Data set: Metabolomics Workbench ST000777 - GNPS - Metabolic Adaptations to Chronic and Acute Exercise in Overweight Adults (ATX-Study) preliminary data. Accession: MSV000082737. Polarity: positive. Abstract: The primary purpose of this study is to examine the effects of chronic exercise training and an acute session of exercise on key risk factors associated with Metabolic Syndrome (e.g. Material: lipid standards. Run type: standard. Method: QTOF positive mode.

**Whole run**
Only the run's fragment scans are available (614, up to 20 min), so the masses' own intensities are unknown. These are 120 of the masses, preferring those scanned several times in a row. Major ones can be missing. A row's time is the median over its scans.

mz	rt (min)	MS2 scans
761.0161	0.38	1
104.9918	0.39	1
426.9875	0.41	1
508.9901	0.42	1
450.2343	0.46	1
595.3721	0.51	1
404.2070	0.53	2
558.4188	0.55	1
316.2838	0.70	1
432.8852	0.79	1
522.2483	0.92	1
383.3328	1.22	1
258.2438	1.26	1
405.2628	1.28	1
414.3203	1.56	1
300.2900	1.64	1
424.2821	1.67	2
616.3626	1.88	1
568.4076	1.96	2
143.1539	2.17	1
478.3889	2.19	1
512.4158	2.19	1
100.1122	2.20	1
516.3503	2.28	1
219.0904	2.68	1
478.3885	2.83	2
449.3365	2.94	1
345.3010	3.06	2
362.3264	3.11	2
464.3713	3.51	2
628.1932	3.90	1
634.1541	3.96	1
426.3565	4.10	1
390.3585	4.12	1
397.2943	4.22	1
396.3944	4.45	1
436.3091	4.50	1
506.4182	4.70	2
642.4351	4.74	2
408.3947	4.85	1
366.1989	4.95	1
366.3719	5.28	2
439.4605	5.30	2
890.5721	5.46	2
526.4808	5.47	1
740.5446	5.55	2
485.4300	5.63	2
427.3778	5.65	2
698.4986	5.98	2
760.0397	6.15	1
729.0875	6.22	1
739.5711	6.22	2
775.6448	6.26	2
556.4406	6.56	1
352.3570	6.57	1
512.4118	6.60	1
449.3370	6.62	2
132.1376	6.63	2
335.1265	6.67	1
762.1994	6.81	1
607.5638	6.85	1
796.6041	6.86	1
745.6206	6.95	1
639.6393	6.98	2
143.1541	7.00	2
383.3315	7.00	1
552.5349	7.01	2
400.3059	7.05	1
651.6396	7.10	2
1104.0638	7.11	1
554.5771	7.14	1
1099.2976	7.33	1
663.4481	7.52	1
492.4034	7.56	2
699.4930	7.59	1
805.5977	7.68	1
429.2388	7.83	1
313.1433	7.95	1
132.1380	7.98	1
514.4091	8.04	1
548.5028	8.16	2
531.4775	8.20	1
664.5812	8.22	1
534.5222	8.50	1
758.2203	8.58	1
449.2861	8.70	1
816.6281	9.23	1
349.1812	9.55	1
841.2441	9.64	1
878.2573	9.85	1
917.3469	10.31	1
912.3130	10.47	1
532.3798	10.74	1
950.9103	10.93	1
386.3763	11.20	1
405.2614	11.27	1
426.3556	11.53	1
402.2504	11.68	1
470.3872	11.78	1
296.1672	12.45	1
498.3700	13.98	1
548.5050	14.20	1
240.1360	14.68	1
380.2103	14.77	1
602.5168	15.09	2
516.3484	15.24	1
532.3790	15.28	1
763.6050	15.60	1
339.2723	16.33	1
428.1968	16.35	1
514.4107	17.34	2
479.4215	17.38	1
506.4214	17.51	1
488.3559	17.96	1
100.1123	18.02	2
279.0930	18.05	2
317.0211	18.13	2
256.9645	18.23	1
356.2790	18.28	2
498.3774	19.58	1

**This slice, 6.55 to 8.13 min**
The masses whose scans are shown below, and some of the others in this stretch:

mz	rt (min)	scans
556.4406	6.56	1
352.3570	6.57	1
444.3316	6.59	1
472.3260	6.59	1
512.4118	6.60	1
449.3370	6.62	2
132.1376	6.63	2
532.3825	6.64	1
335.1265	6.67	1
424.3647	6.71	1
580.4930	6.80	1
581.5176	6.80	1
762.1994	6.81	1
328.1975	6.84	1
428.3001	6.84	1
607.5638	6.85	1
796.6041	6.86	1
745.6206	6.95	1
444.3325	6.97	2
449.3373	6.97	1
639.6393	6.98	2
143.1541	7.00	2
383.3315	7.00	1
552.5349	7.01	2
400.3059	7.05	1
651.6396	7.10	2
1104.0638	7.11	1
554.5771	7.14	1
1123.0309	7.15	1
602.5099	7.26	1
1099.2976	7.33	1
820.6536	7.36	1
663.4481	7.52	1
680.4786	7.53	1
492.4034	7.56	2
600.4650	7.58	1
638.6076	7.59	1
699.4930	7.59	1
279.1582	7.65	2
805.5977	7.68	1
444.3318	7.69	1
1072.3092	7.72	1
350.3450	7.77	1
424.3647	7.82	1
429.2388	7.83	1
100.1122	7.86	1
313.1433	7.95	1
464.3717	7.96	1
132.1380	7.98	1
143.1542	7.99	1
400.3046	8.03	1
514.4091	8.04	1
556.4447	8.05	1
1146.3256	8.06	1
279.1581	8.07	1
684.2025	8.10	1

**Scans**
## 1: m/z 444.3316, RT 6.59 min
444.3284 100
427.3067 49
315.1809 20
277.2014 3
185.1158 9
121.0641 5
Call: Tentatively CC(C)(C)CC(C)(C)c1ccc(OCCOCCOCCOCCOCCO)cc1 (C24H42O6, [M+NH4]+). (p = 0.69). Class: Benzene and substituted derivatives. A better scan would help confirm this.
Possible structures for C24H42O6 [M+NH4]+ (probability):
- CC(C)(C)CC(C)(C)c1ccc(OCCOCCOCCOCCOCCO)cc1: 69%
- other: 31%
Peak formulas, by exact mass:
- m/z 121.0641 C8H9O+
- m/z 277.2014 C14H29O5+
- m/z 315.1809 C16H27O6+
- m/z 427.3067 C24H43O6+ (NH3 lost)
- m/z 444.3284 C24H46NO6+ (precursor)

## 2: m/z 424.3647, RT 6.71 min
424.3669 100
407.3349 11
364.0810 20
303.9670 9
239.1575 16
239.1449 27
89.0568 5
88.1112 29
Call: Ion formula probably C22H50NO6+.

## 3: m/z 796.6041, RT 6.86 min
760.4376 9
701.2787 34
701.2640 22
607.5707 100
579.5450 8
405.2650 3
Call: [M+NH4]+ of PG 36:0, C42H83O10P (rule-based lipid annotation). Sum composition; the individual chains are not resolved.
Peak formulas, by exact mass:
- m/z 607.5707 C39H75O4+

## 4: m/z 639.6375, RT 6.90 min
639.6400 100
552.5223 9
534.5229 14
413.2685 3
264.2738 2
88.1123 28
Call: By mass alone: 88.1123 C5H14N+. Ranked ion formulas (unconfirmed): C40H83N2O3+ 0.11.

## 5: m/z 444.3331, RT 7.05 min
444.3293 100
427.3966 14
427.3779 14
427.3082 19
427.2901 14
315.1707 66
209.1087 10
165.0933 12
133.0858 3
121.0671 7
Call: Ion formula probably C24H46NO6+. A better scan would help confirm this.

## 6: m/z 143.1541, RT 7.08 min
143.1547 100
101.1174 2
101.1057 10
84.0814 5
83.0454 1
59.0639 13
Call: Losses from the precursor: C3H9N to 84.0814. By mass alone: 84.0814 C5H10N+. Possible markers: 84.0814 (lysine or pipecolate immonium).

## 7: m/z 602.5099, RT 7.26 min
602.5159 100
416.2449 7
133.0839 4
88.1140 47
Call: Ion formula probably C36H69NNaO4+. This ion alone may not settle the call.

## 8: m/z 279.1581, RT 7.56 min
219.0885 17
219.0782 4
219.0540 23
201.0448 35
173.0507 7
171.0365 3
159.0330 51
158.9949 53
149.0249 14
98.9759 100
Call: Probably not a sample metabolite as such: calcium adduct ion, CaC10H27N2O4+. (p = 0.73)

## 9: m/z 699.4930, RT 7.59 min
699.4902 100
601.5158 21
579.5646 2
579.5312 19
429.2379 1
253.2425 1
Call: Likely formula C37H73O8P ([M+Na]+, ion C37H73NaO8P+). (p = 0.80). Class: Glycerophospholipids.
Peak formulas, by exact mass:
- m/z 429.2379 C20H39NaO6P+
- m/z 579.5312 C35H72NaO4+
- m/z 601.5158 C37H70NaO4+ (H3PO4 lost)
- m/z 699.4902 C37H73NaO8P+ (precursor)

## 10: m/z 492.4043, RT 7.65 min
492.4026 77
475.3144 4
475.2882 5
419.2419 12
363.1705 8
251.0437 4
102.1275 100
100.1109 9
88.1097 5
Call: By mass alone: 102.1275 C6H16N+, 100.1109 C6H14N+. Ranked ion formulas (unconfirmed): C30H54NO4+ 0.38.

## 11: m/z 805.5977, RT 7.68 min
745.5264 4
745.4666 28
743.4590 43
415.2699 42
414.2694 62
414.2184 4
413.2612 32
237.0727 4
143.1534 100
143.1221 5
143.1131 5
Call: Ion formula probably C47H83NO7P+. What was isolated is the M+1 isotope of that ion.

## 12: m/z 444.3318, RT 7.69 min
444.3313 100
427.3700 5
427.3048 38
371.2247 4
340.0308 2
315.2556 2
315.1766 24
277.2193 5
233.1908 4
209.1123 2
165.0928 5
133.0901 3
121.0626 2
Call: Composition C24H46NO6+; not identified further. A better scan would help confirm this.

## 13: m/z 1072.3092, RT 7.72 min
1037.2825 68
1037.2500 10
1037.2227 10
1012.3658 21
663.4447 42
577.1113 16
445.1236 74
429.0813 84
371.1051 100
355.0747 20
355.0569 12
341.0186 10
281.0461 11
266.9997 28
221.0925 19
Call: Likely siloxane background ion. A better scan would help confirm this. (p = 0.93)

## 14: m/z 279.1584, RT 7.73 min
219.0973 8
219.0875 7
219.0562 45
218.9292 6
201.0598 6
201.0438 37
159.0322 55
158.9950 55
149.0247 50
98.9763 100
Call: Probably not a sample metabolite as such: calcium adduct ion, CaC10H27N2O4+. (p = 0.73)

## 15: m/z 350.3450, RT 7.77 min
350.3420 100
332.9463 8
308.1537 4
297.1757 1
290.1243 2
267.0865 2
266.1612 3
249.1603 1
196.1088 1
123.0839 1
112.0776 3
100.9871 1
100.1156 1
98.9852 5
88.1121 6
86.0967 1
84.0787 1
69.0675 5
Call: By mass alone: 88.1121 C5H14N+, 86.0967 C5H12N+.

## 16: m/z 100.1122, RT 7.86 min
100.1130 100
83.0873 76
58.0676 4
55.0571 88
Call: Composition C6H14N+; not identified further.

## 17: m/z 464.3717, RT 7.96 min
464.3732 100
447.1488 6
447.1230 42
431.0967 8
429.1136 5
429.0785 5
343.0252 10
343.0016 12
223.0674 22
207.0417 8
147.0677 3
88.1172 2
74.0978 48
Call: Ion formula probably C28H50NO4+. A better scan would help confirm this.

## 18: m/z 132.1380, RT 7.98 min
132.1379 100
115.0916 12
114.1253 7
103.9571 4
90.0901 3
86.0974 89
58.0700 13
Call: Likely formula C7H17NO ([M+H]+, ion C7H18NO+). (p = 0.91). Class: Organonitrogen compounds.
Peak formulas, by exact mass:
- m/z 86.0974 C5H12N+ (C2H6O lost)
- m/z 132.1379 C7H18NO+ (precursor)

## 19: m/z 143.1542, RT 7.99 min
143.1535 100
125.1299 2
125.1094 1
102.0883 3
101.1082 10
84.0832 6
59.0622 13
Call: Likely formula C8H18N2 ([M+H]+, ion C8H19N2+).

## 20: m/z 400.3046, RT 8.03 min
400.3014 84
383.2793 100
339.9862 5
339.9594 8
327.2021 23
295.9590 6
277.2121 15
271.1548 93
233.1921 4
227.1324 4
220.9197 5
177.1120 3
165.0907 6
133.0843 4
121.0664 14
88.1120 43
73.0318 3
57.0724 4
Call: Losses from the precursor: NH3 to 383.2793. Ranked ion formulas (unconfirmed): C22H42NO5+ 0.88. If C22H42NO5+: fragment formulas: 383.2793 C22H39O5+, 271.1548 C14H23O5+, 165.0907 C10H13O2+.

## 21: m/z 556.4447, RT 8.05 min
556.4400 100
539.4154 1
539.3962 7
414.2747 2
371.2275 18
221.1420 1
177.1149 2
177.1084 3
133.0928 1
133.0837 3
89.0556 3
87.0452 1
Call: Tentatively Octaethylene glycol monododecyl ether, CCCCCCCCCCCCOCCOCCOCCOCCOCCOCCOCCOCCO or a related isomer (C28H58O9, [M+NH4]+). A better scan would help confirm this. (p = 0.65).
Peak formulas, by exact mass:
- m/z 87.0452 C4H7O2+
- m/z 371.2275 C16H35O9+
- m/z 539.4154 C28H59O9+ (NH3 lost)
- m/z 556.4400 C28H62NO9+ (precursor)

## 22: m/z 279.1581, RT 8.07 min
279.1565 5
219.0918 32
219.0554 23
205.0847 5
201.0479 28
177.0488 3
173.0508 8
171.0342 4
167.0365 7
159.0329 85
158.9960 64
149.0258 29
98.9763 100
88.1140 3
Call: Probably not a sample metabolite as such: calcium adduct ion, CaC10H27N2O4+. (p = 0.73)

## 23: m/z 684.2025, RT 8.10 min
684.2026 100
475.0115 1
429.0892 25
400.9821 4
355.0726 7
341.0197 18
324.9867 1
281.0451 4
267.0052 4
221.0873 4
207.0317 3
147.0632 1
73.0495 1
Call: Likely siloxane background ion. (p = 0.95)

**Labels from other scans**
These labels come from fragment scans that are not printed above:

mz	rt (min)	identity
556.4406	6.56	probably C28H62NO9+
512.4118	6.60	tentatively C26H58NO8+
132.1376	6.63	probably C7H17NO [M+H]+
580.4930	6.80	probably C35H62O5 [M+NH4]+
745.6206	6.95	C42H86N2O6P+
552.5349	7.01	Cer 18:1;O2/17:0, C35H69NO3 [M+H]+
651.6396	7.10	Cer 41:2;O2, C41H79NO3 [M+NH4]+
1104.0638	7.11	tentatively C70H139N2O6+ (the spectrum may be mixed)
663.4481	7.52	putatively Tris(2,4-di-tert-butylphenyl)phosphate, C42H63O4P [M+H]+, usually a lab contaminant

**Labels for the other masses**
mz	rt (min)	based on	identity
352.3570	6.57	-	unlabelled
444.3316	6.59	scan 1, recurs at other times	tentatively CC(C)(C)CC(C)(C)c1ccc(OCCOCCOCCOCCOCCO)cc1, C24H42O6 [M+NH4]+, usually a lab contaminant (perhaps background, or a peak's tail)
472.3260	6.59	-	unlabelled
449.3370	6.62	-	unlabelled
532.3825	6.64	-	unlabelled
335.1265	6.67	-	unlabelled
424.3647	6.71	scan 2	tentatively C22H50NO6+
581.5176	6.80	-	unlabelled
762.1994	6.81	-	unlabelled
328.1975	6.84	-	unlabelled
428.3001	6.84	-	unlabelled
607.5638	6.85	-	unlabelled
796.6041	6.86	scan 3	PG 36:0 or its isomer BMP, C42H83O10P [M+NH4]+
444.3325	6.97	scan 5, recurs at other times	tentatively C24H46NO6+ (perhaps background, or a peak's tail)
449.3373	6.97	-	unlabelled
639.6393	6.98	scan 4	unlabelled
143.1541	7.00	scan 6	unlabelled
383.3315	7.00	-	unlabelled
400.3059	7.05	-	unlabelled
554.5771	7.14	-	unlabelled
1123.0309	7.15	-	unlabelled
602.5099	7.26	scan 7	tentatively C36H69NNaO4+
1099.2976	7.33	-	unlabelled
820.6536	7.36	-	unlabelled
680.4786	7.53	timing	probably [M+NH4]+ of the molecule that gives 663.4481 (putatively Tris(2,4-di-tert-butylphenyl)phosphate), usually a lab contaminant
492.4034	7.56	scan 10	unlabelled
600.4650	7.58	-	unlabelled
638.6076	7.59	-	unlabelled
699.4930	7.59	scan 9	probably C37H73O8P [M+Na]+
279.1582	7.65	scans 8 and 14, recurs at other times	probably a calcium adduct ion (perhaps background, or a peak's tail)
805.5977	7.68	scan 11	perhaps an isotope peak of C47H83NO7P+
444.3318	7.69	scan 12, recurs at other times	probably C24H46NO6+ (perhaps background, or a peak's tail)
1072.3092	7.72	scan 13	probably a siloxane background ion
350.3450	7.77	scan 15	unlabelled
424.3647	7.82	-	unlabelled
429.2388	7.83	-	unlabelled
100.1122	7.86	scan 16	probably C6H14N+
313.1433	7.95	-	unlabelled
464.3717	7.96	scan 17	tentatively C28H50NO4+
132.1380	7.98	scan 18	probably C7H17NO [M+H]+
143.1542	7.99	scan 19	probably C8H18N2 [M+H]+
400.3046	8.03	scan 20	unlabelled
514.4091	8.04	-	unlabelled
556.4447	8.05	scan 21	tentatively Octaethylene glycol monododecyl ether or an isomer, C28H58O9 [M+NH4]+, usually a lab contaminant
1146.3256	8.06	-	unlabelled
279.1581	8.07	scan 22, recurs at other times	probably a calcium adduct ion (perhaps background, or a peak's tail)
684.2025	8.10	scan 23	probably a siloxane background ion

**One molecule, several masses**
- At 7.52 min, 2 masses probably come from one molecule, putatively Tris(2,4-di-tert-butylphenyl)phosphate (C42H63O4P), usually a lab contaminant: 663.4481 [M+H]+ and 680.4786 [M+NH4]+.